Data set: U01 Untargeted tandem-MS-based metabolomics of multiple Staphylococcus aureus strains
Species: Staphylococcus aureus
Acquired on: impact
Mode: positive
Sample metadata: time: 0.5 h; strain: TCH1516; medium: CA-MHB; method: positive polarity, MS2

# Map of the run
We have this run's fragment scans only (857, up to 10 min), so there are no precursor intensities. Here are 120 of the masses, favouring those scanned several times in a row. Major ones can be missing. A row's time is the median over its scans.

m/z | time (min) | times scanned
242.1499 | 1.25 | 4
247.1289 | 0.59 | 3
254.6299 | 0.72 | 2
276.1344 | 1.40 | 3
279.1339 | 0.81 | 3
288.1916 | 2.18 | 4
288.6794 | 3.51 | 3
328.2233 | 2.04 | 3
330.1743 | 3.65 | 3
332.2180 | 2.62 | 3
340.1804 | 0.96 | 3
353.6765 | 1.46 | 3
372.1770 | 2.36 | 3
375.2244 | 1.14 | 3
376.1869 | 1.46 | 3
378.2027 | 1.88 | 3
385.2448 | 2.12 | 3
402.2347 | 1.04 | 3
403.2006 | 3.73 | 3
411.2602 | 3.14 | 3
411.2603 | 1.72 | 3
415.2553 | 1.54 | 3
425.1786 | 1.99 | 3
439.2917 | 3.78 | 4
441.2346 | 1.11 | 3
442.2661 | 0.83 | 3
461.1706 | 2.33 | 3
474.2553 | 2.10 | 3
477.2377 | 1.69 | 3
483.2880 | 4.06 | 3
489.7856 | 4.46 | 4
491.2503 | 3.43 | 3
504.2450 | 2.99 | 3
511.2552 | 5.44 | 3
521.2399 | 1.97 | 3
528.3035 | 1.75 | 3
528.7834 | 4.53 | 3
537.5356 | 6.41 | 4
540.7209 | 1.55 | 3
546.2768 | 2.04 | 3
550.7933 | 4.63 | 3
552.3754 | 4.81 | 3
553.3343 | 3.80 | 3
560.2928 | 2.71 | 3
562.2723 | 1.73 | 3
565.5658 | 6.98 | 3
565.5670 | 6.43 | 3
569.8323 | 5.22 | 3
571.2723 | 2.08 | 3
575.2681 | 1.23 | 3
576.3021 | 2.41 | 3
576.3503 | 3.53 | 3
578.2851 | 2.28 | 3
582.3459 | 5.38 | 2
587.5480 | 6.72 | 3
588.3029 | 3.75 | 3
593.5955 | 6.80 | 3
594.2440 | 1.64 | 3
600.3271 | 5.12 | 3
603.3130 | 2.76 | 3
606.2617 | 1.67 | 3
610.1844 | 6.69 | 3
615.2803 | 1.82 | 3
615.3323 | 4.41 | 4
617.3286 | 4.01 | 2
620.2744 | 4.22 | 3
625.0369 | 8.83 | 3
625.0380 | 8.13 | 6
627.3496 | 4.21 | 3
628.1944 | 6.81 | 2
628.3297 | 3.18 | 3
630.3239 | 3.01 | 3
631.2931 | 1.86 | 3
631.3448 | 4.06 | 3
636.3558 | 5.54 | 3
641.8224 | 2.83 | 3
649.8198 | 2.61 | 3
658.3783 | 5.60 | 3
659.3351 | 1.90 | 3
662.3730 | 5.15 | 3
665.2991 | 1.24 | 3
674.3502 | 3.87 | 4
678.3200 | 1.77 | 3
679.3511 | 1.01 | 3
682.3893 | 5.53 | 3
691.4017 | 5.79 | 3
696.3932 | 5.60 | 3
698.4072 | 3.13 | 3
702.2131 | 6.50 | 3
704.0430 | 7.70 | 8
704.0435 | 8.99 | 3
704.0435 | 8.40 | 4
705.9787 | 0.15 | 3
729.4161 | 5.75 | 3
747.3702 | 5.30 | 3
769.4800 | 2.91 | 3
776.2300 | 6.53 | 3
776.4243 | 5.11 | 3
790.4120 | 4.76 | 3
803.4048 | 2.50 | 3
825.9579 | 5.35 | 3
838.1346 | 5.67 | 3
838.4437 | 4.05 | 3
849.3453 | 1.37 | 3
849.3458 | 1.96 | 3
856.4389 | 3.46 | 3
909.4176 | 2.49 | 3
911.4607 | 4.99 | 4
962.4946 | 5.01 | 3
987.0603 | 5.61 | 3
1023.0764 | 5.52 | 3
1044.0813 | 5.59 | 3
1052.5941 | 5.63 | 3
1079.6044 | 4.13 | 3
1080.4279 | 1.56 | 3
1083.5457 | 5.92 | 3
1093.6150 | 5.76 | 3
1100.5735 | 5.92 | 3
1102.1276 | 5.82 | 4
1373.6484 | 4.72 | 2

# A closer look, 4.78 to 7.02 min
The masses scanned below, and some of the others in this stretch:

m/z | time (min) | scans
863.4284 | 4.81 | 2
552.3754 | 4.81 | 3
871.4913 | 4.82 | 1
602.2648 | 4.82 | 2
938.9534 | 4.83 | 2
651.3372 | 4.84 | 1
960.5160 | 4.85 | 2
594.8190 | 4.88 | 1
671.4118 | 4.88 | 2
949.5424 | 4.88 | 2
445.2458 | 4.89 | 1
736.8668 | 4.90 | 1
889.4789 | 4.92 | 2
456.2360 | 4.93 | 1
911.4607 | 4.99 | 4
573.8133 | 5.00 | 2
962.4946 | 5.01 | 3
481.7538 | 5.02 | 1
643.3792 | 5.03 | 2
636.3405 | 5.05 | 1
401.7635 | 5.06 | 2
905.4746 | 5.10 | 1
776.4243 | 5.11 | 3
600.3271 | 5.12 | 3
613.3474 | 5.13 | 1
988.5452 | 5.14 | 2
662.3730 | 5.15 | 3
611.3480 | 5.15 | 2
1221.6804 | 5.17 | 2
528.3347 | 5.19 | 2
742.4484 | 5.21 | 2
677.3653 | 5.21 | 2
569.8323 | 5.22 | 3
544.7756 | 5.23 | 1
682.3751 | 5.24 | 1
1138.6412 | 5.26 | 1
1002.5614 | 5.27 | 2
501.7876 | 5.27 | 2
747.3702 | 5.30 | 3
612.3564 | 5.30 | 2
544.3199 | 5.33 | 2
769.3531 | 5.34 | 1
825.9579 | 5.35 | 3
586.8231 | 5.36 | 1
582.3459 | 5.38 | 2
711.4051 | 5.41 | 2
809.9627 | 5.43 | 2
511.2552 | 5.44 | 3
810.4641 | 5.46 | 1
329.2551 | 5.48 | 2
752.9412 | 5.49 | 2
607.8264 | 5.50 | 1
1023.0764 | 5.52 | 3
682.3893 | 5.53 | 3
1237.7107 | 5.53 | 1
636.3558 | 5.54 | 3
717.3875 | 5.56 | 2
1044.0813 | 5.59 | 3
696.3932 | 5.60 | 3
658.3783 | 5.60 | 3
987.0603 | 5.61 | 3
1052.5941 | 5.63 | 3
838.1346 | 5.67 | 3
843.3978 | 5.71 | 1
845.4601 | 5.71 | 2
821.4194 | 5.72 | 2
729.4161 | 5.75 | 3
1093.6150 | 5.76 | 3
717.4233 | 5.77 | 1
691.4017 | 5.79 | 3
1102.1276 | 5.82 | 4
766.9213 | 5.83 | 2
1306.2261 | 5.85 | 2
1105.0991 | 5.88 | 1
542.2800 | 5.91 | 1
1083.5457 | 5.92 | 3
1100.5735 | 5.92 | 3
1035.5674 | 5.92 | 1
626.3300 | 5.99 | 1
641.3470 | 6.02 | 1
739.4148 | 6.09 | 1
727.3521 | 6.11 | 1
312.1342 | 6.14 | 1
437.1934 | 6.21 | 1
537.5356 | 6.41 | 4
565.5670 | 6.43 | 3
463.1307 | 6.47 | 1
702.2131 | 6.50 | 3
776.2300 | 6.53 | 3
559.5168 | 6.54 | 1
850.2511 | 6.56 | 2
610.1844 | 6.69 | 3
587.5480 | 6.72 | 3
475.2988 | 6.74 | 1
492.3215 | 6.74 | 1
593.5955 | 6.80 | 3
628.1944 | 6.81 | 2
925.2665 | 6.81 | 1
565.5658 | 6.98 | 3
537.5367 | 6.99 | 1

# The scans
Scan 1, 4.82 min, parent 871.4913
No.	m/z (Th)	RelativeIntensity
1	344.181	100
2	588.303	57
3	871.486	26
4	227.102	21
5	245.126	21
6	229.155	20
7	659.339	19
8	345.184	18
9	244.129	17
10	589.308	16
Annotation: Likely formula C43H66N8O11 ([M+H]+, ion C43H67N8O11+). Confidence 0.73.
Fragment ions: 229.155 C11H21N2O3+ | 871.486 C43H67N8O11+ precursor

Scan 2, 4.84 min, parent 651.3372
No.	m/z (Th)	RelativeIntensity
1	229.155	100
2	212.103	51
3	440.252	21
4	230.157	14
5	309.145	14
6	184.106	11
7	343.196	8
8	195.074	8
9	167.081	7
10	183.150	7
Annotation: Likely formula C30H46N6O10 ([M+H]+, ion C30H47N6O10+). A better scan would help confirm this. Confidence 0.85.
Fragment ions: 167.081 C8H11N2O2+ | 183.150 C10H19N2O+ | 212.103 C9H14N3O3+ | 229.155 C11H21N2O3+

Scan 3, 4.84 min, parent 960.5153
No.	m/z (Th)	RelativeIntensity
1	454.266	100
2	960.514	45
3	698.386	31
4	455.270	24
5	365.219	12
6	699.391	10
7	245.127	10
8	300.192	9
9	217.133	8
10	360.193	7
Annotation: Likely formula C49H69N9O11 ([M+H]+, ion C49H70N9O11+). Confidence 0.87.
Fragment ions: 217.133 C13H17N2O+ | 245.127 C14H17N2O2+ | 960.514 C49H70N9O11+ precursor

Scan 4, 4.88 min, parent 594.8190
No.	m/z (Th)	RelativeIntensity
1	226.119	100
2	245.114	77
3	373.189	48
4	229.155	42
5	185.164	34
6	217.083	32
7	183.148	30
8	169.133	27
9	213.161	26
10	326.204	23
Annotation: No confident match or formula.

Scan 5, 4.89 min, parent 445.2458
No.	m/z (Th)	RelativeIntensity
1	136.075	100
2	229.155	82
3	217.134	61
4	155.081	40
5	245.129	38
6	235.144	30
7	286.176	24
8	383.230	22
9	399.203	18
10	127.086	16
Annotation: Neutral losses: C2H6O to 399.203.

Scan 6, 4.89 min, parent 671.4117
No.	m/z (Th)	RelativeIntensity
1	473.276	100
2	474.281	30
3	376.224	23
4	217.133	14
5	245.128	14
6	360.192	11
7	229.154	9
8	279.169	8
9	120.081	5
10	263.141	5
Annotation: Tentatively CC(C)CC(NC(=O)C(Cc1ccccc1)NC(=O)C1CCCN1C(=O)C1CCCN1C(=O)C(NC(=O)C(N)C(C)C)C(C)C)C(=O)O or a related isomer (C35H54N6O7, [M+H]+). Confidence 0.57.
Fragment ions: 120.081 C8H10N+ | 217.133 C13H17N2O+ | 229.154 C11H21N2O3+ | 245.128 C14H17N2O2+ | 263.141 C19H19O+ | 279.169 C15H23N2O3+ | 473.276 C25H37N4O5+

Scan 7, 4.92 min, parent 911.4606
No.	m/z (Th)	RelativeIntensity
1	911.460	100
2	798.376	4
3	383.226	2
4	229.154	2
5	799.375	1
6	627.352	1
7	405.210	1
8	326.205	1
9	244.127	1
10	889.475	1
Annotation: Tentatively CCC(C)C(NC(=O)C1CCCN1C(=O)CNC(=O)C1CCCN1C(=O)C(Cc1ccccc1)NC(=O)C1CCCN1C(=O)C(Cc1ccc(O)cc1)NC(=O)C(N)C(C)C)C(=O)O or a related isomer (C46H64N8O10, [M+Na]+). Confidence 0.50. Class: Carboxylic acids and derivatives. This ion alone may not settle the call.

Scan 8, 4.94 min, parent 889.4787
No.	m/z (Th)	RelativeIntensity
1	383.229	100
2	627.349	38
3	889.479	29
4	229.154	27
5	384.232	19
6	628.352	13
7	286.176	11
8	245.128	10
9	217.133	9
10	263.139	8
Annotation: Elutes with scan 7, and the two masses fit one molecule, C46H64N8O10, as [M+Na]+ there and [M+H]+ here. Tentatively CCC(C)C(NC(=O)C1CCCN1C(=O)CNC(=O)C1CCCN1C(=O)C(Cc1ccccc1)NC(=O)C1CCCN1C(=O)C(Cc1ccc(O)cc1)NC(=O)C(N)C(C)C)C(=O)O or a related isomer (C46H64N8O10, [M+H]+). Confidence 0.51.
Fragment ions: 217.133 C13H17N2O+ | 229.154 C11H21N2O3+ | 263.139 C14H19N2O3+ | 889.479 C46H65N8O10+ precursor
Candidates for C46H64N8O10 [M+H]+, with the chance of each: 0.38 CCC(C)C(NC(=O)C1CCCN1C(=O)CNC(=O)C1CCCN1C(=O)C(Cc1ccccc1)NC(=O)C1CCCN1C(=O)C(Cc1ccc(O)cc1)NC(=O)C(N)C(C)C)C(=O)O | 0.62 not listed

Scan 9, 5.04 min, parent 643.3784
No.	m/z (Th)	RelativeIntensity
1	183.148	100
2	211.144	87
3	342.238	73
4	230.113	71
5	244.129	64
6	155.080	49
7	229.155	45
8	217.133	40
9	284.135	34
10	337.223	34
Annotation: Likely formula C33H50N6O7 ([M+H]+, ion C33H51N6O7+). A better scan would help confirm this. Confidence 0.88.
Fragment ions: 155.080 C7H11N2O2+ | 183.148 C10H19N2O+ | 211.144 C11H19N2O2+ | 217.133 C13H17N2O+ | 229.155 C11H21N2O3+ | 230.113 C9H16N3O4+ | 284.135 C11H18N5O4+
Candidates for C33H50N6O7 [M+H]+, with the chance of each: 0.08 CCC(C)C(NC(=O)C1CCCN1C(=O)C(Cc1ccccc1)NC(=O)C1CCCN1C(=O)CN)C(=O)NC(CC(C)C)C(=O)O | 0.07 CCC(C)C(NC(=O)C(NC(=O)C1CCCN1C(=O)C(Cc1ccccc1)NC(=O)C1CCCN1C(=O)CN)C(C)CC)C(=O)O | 0.85 not listed

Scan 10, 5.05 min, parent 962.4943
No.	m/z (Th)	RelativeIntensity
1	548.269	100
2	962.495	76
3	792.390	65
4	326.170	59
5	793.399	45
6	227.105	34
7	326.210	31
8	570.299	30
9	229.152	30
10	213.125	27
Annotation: Likely formula C48H67N9O12 ([M+H]+, ion C48H68N9O12+). A better scan would help confirm this. Confidence 0.79.
Fragment ions: 213.125 C15H17O+ | 227.105 C15H15O2+ | 962.495 C48H68N9O12+ precursor
Candidates for C48H67N9O12 [M+H]+, with the chance of each: 0.12 CC(NC(=O)C(N)C(C)C)C(=O)N1CCCC1C(=O)NC(Cc1ccccc1)C(=O)N1CCCC1C(=O)NC(CCC(=O)O)C(=O)NC(C(=O)NC(Cc1ccccc1)C(=O)NCC(=O)O)C(C)C (in silico) | 0.88 not listed

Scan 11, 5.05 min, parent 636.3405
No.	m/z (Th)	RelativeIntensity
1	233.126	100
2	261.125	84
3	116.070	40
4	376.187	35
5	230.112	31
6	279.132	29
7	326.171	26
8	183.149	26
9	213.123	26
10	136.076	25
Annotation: Likely formula C34H45N5O7 ([M+H]+, ion C34H46N5O7+). A better scan would help confirm this. Confidence 0.86.
Fragment ions: 116.070 C5H10NO2+ | 136.076 C8H10NO+ | 183.149 C10H19N2O+ | 213.123 C10H17N2O3+ | 230.112 C9H16N3O4+ | 233.126 C13H17N2O2+ | 279.132 C14H19N2O4+

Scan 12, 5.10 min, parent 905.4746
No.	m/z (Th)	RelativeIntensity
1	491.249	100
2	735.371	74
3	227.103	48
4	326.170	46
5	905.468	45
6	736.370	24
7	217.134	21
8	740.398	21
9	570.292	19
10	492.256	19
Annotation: Likely CC(NC(=O)C(N)C(C)C)C(=O)N1CCCC1C(=O)NC(Cc1ccccc1)C(=O)N1CCCC1C(=O)NC(CCC(=O)O)C(=O)NC(C(=O)NC(Cc1ccccc1)C(=O)O)C(C)C or a close isomer (C46H64N8O11, [M+H]+). Confidence 0.78.
Fragment ions: 217.134 C13H17N2O+ | 736.370 C41H54NO11+ | 905.468 C46H65N8O11+ precursor

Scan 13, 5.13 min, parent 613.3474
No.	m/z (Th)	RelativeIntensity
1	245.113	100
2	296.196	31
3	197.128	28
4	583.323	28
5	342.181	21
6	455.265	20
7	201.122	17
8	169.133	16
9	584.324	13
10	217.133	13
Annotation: Best ion formula, uncertain: C29H49N4O10+. Confidence 0.51.
Fragment ions: 169.133 C9H17N2O+ | 197.128 C10H17N2O2+ | 201.122 C9H17N2O3+ | 217.133 C13H17N2O+ | 245.113 C10H17N2O5+ | 296.196 C15H26N3O3+

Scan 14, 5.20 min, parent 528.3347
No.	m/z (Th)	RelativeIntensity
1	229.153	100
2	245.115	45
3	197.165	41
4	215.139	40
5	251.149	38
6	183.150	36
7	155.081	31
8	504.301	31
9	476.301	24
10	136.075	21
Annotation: No confident match or formula.

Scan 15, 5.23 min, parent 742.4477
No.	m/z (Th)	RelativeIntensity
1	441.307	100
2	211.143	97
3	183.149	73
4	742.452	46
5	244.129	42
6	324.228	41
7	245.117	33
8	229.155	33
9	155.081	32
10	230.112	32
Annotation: Tentatively CCC(C)C(NC(=O)C(NC(=O)C1CCCN1C(=O)C(Cc1ccccc1)NC(=O)C1CCCN1C(=O)CN)C(C)CC)C(=O)NC(C(=O)O)C(C)C or a related isomer (C38H59N7O8, [M+H]+). Confidence 0.52.
Fragment ions: 155.081 C7H11N2O2+ | 183.149 C10H19N2O+ | 211.143 C11H19N2O2+ | 229.155 C11H21N2O3+ | 245.117 C15H17O3+ | 742.452 C38H60N7O8+ precursor
Candidates for C38H59N7O8 [M+H]+, with the chance of each: 0.42 CCC(C)C(NC(=O)C(NC(=O)C1CCCN1C(=O)C(Cc1ccccc1)NC(=O)C1CCCN1C(=O)CN)C(C)CC)C(=O)NC(C(=O)O)C(C)C | 0.12 CCC(C)C(NC(=O)C1CCCN1C(=O)C(Cc1ccccc1)NC(=O)C1CCCN1C(=O)CN)C(=O)NC(CC(C)C)C(=O)NC(C(=O)O)C(C)C | 0.46 not listed

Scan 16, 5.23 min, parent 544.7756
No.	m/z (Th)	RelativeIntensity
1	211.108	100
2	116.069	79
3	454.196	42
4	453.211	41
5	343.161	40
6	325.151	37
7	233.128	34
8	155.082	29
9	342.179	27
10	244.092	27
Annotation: By mass alone: 116.069 C5H10NO2+.

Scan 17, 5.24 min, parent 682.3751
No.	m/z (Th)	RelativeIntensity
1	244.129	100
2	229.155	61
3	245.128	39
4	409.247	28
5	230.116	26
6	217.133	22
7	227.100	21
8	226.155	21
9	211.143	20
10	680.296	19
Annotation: Best ion formula, uncertain: C31H52N7O10+. Confidence 0.59.
Fragment ions: 211.143 C11H19N2O2+ | 217.133 C13H17N2O+ | 226.155 C11H20N3O2+ | 227.100 C10H15N2O4+ | 230.116 C14H16NO2+ | 245.128 C14H17N2O2+ | 409.247 C25H33N2O3+

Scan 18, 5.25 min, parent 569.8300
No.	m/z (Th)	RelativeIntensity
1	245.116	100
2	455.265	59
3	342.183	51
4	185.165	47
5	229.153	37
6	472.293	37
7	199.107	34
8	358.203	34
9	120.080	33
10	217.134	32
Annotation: Unknown.

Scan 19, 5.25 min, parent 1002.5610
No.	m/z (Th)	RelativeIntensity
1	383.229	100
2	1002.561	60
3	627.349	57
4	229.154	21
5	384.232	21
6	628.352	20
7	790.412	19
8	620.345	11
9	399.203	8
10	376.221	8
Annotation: Likely formula C52H75N9O11 ([M+H]+, ion C52H76N9O11+). Confidence 0.88.
Fragment ions: 229.154 C11H21N2O3+ | 1002.561 C52H76N9O11+ precursor

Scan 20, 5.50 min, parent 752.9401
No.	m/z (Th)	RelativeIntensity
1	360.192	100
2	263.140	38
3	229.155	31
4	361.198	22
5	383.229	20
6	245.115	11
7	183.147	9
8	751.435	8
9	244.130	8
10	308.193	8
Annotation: Unassigned.

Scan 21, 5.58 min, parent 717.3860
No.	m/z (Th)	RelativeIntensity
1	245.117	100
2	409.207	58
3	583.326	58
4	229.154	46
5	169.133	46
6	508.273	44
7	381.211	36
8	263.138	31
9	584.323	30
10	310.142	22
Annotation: No annotation.

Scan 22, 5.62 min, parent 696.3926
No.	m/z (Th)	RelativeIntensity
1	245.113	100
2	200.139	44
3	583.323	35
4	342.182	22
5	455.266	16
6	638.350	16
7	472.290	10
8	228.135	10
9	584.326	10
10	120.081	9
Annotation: By mass alone: 120.081 C8H10N+.

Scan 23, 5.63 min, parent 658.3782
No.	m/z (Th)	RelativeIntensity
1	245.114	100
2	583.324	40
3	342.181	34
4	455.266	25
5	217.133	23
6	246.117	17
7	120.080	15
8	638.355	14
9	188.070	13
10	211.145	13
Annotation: By mass alone: 120.080 C8H10N+. Commonly read as 120.080 (phenylalanine immonium), though other structures fit.

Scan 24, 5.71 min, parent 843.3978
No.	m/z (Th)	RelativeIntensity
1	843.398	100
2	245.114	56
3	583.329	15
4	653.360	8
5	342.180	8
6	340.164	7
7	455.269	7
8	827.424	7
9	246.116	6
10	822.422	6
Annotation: Best ion formula, uncertain: C41H56N8NaO10+. This ion alone may not settle the call. Confidence 0.70.

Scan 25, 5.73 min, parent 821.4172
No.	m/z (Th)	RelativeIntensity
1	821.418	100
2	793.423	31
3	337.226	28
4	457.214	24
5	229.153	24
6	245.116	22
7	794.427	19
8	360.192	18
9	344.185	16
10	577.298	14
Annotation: Likely formula C41H56N8O10 ([M+H]+, ion C41H57N8O10+). A better scan would help confirm this. Confidence 0.73.
Fragment ions: 229.153 C11H21N2O3+ | 245.116 C15H17O3+ | 337.226 C22H29N2O+ | 793.423 C40H57N8O9+ (loss of CO) | 821.418 C41H57N8O10+ precursor

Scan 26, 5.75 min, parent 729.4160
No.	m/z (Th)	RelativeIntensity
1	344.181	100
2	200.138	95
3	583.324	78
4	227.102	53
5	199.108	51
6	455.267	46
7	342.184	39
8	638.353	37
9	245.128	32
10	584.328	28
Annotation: Neutral losses: C3H9NO2 to 638.353.

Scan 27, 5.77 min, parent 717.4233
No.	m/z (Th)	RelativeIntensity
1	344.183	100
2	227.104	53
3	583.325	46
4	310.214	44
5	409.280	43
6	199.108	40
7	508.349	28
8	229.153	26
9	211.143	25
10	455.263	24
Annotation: No confident match or formula.

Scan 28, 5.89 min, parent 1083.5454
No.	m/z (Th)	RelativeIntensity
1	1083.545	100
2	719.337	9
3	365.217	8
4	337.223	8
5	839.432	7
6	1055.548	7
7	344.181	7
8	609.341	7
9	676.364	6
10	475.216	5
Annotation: Neutral losses: CO to 1055.548.

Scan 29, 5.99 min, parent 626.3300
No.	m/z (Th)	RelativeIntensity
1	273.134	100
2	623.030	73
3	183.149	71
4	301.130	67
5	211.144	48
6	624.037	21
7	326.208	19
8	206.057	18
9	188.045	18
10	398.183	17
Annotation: Likely formula C31H43N7O7 ([M+H]+, ion C31H44N7O7+). Confidence 0.84.
Fragment ions: 183.149 C10H19N2O+ | 188.045 C9H6N3O2+ | 211.144 C11H19N2O2+ | 398.183 C20H24N5O4+

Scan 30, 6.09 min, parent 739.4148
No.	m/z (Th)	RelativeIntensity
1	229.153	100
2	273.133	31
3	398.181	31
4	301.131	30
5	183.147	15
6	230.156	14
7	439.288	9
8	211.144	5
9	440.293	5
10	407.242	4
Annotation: Likely formula C37H54N8O8 ([M+H]+, ion C37H55N8O8+). Confidence 0.79.
Fragment ions: 211.144 C11H19N2O2+ | 229.153 C11H21N2O3+

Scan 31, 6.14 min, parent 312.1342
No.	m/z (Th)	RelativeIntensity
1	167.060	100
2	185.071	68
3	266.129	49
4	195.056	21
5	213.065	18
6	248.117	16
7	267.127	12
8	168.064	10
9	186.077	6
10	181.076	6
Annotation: [M+H]+ of C17H17N3O3; best candidate, uncertain: CC(C)C(NC(=O)c1cc2c(cn1)[nH]c1ccccc12)C(=O)O. Confidence 0.58.
Fragment ions: 167.060 C11H7N2+ | 181.076 C12H9N2+ | 185.071 C11H9N2O+ | 195.056 C12H7N2O+ | 213.065 C12H9N2O2+ (loss of C5H9NO) | 248.117 C16H14N3+ (loss of CH2O2 + H2O) | 266.129 C16H16N3O+ (loss of CH2O2)
Candidates for C17H17N3O3 [M+H]+, with the chance of each: 0.58 CC(C)C(NC(=O)c1cc2c(cn1)[nH]c1ccccc12)C(=O)O | 0.05 CC(C)C(NC(=O)c1nccc2c1[nH]c1ccccc12)C(=O)O (in silico) | 0.37 not listed

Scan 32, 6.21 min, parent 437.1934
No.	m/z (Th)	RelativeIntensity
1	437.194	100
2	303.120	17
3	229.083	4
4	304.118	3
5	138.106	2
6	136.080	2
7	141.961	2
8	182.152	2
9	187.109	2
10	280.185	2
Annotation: Likely formula C24H30O6 ([M+Na]+, ion C24H30NaO6+). A better scan would help confirm this. Confidence 0.91.
Fragment ions: 229.083 C12H14NaO3+ | 437.194 C24H30NaO6+ precursor
Candidates for C24H30O6 [M+Na]+, with the chance of each: 0.21 Dimethyldibenzylidene sorbitol, Cc1ccc(C2OC3COC(c4ccc(C)c(C)c4)OC3C(C(O)CO)O2)cc1C | 0.05 CCc1ccc(C2OC3COC(c4ccc(CC)cc4)OC3C(C(O)CO)O2)cc1 | 0.04 Cc1ccc(C2OC3COC(c4ccc(C)cc4C)OC3C(C(O)CO)O2)c(C)c1 | 0.04 Cc1ccc(C2OCC(C3OC(c4ccc(C)c(C)c4)OC3C(O)CO)O2)cc1C | 0.66 not listed

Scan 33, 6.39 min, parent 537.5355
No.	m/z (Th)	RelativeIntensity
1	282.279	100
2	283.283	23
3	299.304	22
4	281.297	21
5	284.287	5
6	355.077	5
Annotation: Tentatively N-[2-(hexadecanoylamino)ethyl]hexadecanamide, CCCCCCCCCCCCCCCC(=O)NCCNC(=O)CCCCCCCCCCCCCCC or a related isomer (C34H68N2O2, [M+H]+). A better scan would help confirm this. Confidence 0.59.
Fragment ions: 282.279 C18H36NO+ | 299.304 C18H39N2O+

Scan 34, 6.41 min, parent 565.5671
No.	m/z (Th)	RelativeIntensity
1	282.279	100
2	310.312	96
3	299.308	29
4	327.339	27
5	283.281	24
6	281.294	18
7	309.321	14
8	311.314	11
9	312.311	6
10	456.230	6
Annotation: Composition C36H73N2O2+; not identified further. A better scan would help confirm this.

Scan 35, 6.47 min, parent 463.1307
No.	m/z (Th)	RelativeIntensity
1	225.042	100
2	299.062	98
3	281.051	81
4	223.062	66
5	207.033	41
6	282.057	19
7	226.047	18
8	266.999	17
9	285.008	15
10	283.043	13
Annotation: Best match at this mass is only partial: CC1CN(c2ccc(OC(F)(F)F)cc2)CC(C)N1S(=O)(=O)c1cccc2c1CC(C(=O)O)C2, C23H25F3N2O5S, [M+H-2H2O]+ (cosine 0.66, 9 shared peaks).

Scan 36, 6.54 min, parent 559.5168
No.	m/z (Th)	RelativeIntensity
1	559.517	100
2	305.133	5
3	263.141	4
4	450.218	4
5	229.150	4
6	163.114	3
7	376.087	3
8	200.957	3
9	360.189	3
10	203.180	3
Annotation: Composition C34H68N2NaO2+; not identified further. This ion alone may not settle the call.

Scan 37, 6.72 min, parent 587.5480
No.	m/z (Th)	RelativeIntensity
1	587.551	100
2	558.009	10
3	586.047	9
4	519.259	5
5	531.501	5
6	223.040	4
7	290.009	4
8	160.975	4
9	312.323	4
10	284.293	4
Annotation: Composition C36H72N2NaO2+; not identified further. This ion alone may not settle the call.

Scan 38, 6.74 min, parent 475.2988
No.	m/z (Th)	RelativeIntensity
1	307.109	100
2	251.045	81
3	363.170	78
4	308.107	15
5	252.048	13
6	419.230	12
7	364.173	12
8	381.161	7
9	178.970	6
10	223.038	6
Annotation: Likely formula C28H43O4P ([M+H]+, ion C28H44O4P+). Confidence 0.90. Class: Organic phosphoric acids and derivatives.
Fragment ions: 251.045 C12H12O4P+ | 307.109 C16H20O4P+ | 363.170 C20H28O4P+ | 419.230 C24H36O4P+ (loss of C4H8)

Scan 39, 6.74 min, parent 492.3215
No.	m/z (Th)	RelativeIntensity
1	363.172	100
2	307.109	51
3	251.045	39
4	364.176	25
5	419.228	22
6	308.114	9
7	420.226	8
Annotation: Comes out with scan 38, and the two masses fit one molecule, C28H43O4P, as [M+H]+ there and [M+NH4]+ here. [M+NH4]+ of C28H43O4P; best candidate, uncertain: bis(2,4-ditert-butylphenyl) hydrogen phosphate, CC(C)(C)c1ccc(OP(=O)(O)Oc2ccc(C(C)(C)C)cc2C(C)(C)C)c(C(C)(C)C)c1. Confidence 0.62. Class: Organic phosphoric acids and derivatives.
Fragment ions: 251.045 C12H12O4P+ | 307.109 C16H20O4P+ | 363.172 C20H28O4P+ | 420.226 C23H35NO4P+ (loss of C5H12)
Candidates for C28H43O4P [M+NH4]+, with the chance of each: 0.62 bis(2,4-ditert-butylphenyl) hydrogen phosphate, CC(C)(C)c1ccc(OP(=O)(O)Oc2ccc(C(C)(C)C)cc2C(C)(C)C)c(C(C)(C)C)c1 | 0.04 bis(2,6-ditert-butylphenyl) hydrogen phosphate, CC(C)(C)c1cccc(C(C)(C)C)c1OP(=O)(O)Oc1c(C(C)(C)C)cccc1C(C)(C)C | 0.03 bis(3,5-ditert-butylphenyl) hydrogen phosphate, CC(C)(C)c1cc(OP(=O)(O)Oc2cc(C(C)(C)C)cc(C(C)(C)C)c2)cc(C(C)(C)C)c1 | 0.31 not listed

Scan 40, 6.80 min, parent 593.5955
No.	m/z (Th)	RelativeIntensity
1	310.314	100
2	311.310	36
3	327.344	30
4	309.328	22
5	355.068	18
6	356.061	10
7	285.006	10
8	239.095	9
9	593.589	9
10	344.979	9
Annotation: Best ion formula, uncertain: C38H77N2O2+. Much of the strong signal is not assigned to this ion.

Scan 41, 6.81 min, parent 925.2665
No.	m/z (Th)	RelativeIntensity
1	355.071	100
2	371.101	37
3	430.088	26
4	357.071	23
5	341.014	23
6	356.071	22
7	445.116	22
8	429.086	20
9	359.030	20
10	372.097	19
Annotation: Reads as siloxane background ion. A better scan would help confirm this. Confidence 0.93.

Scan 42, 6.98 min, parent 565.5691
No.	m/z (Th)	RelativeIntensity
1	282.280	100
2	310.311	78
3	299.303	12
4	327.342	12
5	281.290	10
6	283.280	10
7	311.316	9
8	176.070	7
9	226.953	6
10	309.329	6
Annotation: Composition C36H73N2O2+; not identified further. A better scan would help confirm this.

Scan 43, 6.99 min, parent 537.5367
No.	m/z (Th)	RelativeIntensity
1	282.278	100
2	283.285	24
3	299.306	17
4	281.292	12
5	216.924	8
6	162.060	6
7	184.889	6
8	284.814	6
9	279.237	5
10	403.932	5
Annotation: Tentatively N-[2-(hexadecanoylamino)ethyl]hexadecanamide, CCCCCCCCCCCCCCCC(=O)NCCNC(=O)CCCCCCCCCCCCCCC or a related isomer (C34H68N2O2, [M+H]+). Confidence 0.68.
Fragment ions: 281.292 C18H37N2+ | 282.278 C18H36NO+ | 299.306 C18H39N2O+

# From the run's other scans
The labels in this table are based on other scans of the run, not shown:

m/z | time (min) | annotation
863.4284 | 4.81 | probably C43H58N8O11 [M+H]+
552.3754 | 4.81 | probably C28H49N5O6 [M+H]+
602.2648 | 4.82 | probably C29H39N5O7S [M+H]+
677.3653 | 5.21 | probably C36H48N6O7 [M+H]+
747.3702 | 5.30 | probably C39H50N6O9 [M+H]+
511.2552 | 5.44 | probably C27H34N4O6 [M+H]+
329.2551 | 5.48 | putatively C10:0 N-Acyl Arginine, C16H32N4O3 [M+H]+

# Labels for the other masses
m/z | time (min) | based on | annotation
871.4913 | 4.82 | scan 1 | probably C43H66N8O11 [M+H]+
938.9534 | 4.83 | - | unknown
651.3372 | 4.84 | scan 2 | probably C30H46N6O10 [M+H]+
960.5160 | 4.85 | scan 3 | probably C49H69N9O11 [M+H]+
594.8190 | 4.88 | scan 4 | unknown
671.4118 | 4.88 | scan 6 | tentatively CC(C)CC(NC(=O)C(Cc1ccccc1)NC(=O)C1CCCN1C(=O)C1CCCN1C(=O)C(NC(=O)C(N)C(C)C)C(C)C)C(=O)O or an isomer, C35H54N6O7 [M+H]+
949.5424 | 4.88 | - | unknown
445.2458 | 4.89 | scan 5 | unknown
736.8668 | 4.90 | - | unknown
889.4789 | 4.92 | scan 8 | tentatively CCC(C)C(NC(=O)C1CCCN1C(=O)CNC(=O)C1CCCN1C(=O)C(Cc1ccccc1)NC(=O)C1CCCN1C(=O)C(Cc1ccc(O)cc1)NC(=O)C(N)C(C)C)C(=O)O or an isomer, C46H64N8O10 [M+H]+
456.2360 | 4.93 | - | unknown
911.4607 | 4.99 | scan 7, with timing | probably [M+Na]+ of the molecule that gives 889.4789 (C46H64N8O10)
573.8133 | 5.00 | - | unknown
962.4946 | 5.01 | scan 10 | probably C48H67N9O12 [M+H]+
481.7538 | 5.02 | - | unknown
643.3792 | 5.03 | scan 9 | probably C33H50N6O7 [M+H]+
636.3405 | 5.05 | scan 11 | probably C34H45N5O7 [M+H]+
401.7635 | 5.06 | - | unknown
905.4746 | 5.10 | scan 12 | likely CC(NC(=O)C(N)C(C)C)C(=O)N1CCCC1C(=O)NC(Cc1ccccc1)C(=O)N1CCCC1C(=O)NC(CCC(=O)O)C(=O)NC(C(=O)NC(Cc1ccccc1)C(=O)O)C(C)C or an isomer, C46H64N8O11 [M+H]+
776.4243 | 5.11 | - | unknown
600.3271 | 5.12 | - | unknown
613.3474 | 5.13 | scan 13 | tentatively C29H49N4O10+
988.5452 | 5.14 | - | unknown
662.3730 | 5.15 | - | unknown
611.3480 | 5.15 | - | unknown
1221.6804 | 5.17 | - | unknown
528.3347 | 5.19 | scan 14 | unknown
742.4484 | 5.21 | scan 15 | tentatively CCC(C)C(NC(=O)C(NC(=O)C1CCCN1C(=O)C(Cc1ccccc1)NC(=O)C1CCCN1C(=O)CN)C(C)CC)C(=O)NC(C(=O)O)C(C)C or an isomer, C38H59N7O8 [M+H]+
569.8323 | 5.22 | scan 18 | unknown
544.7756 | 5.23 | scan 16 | unknown
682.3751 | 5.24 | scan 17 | tentatively C31H52N7O10+
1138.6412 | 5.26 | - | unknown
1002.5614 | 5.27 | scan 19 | probably C52H75N9O11 [M+H]+
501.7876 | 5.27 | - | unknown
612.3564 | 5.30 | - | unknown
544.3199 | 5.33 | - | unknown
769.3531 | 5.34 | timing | probably [M+Na]+ of the molecule that gives 747.3702 (C39H50N6O9)
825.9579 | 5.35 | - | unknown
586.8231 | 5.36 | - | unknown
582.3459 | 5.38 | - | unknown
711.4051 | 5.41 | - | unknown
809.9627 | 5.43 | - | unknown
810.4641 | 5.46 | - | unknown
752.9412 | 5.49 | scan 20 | unknown
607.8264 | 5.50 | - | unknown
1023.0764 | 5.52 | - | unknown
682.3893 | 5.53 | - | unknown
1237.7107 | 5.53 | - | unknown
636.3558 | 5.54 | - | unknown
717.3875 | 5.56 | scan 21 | unknown
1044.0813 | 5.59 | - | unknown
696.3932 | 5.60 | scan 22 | unknown
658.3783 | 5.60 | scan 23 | unknown
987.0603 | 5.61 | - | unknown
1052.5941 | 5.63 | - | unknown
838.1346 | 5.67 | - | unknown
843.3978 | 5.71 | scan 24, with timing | probably [M+Na]+ of the molecule that gives 821.4194 (C41H56N8O10)
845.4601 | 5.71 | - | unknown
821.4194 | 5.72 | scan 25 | probably C41H56N8O10 [M+H]+
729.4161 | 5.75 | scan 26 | unknown
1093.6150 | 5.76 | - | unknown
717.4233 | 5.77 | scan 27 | unknown
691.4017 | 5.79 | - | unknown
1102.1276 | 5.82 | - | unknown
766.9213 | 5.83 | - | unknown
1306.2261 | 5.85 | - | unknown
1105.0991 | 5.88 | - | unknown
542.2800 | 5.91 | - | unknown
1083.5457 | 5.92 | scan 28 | unknown
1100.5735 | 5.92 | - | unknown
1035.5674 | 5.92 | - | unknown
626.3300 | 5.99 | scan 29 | probably C31H43N7O7 [M+H]+
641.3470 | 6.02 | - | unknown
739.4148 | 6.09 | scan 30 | probably C37H54N8O8 [M+H]+
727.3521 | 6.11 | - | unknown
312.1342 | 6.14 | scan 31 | tentatively CC(C)C(NC(=O)c1cc2c(cn1)[nH]c1ccccc12)C(=O)O, C17H17N3O3 [M+H]+
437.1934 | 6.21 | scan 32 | probably C24H30O6 [M+Na]+
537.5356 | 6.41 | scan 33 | tentatively N-[2-(hexadecanoylamino)ethyl]hexadecanamide or an isomer, C34H68N2O2 [M+H]+, usually a lab contaminant
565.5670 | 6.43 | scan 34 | probably C36H73N2O2+
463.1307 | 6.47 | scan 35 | unknown
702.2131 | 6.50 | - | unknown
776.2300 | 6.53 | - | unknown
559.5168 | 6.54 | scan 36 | probably C34H68N2NaO2+
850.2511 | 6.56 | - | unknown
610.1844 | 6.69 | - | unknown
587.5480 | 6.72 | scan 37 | probably C36H72N2NaO2+
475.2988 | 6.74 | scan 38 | probably C28H43O4P [M+H]+
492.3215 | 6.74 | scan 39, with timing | probably [M+NH4]+ of the molecule that gives 475.2988 (C28H43O4P)
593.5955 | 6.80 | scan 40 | tentatively C38H77N2O2+ (the spectrum may be mixed)
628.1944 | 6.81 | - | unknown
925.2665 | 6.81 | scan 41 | probably a siloxane background ion
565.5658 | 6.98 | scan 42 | probably C36H73N2O2+
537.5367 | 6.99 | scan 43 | tentatively N-[2-(hexadecanoylamino)ethyl]hexadecanamide or an isomer, C34H68N2O2 [M+H]+, usually a lab contaminant

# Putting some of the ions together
- At 4.92 min, 2 masses probably come from one molecule, tentatively CCC(C)C(NC(=O)C1CCCN1C(=O)CNC(=O)C1CCCN1C(=O)C(Cc1ccccc1)NC(=O)C1CCCN1C(=O)C(Cc1ccc(O)cc1)NC(=O)C(N)C(C)C)C(=O)O or an isomer (C46H64N8O10): 889.4789 [M+H]+ and 911.4607 [M+Na]+.
- At 5.30 min, 2 masses probably come from one molecule, C39H50N6O9: 747.3702 [M+H]+ and 769.3531 [M+Na]+.
- At 5.72 min, 2 masses probably come from one molecule, C41H56N8O10: 821.4194 [M+H]+ and 843.3978 [M+Na]+.
- At 6.74 min, 2 masses probably come from one molecule, C28H43O4P: 475.2988 [M+H]+ and 492.3215 [M+NH4]+.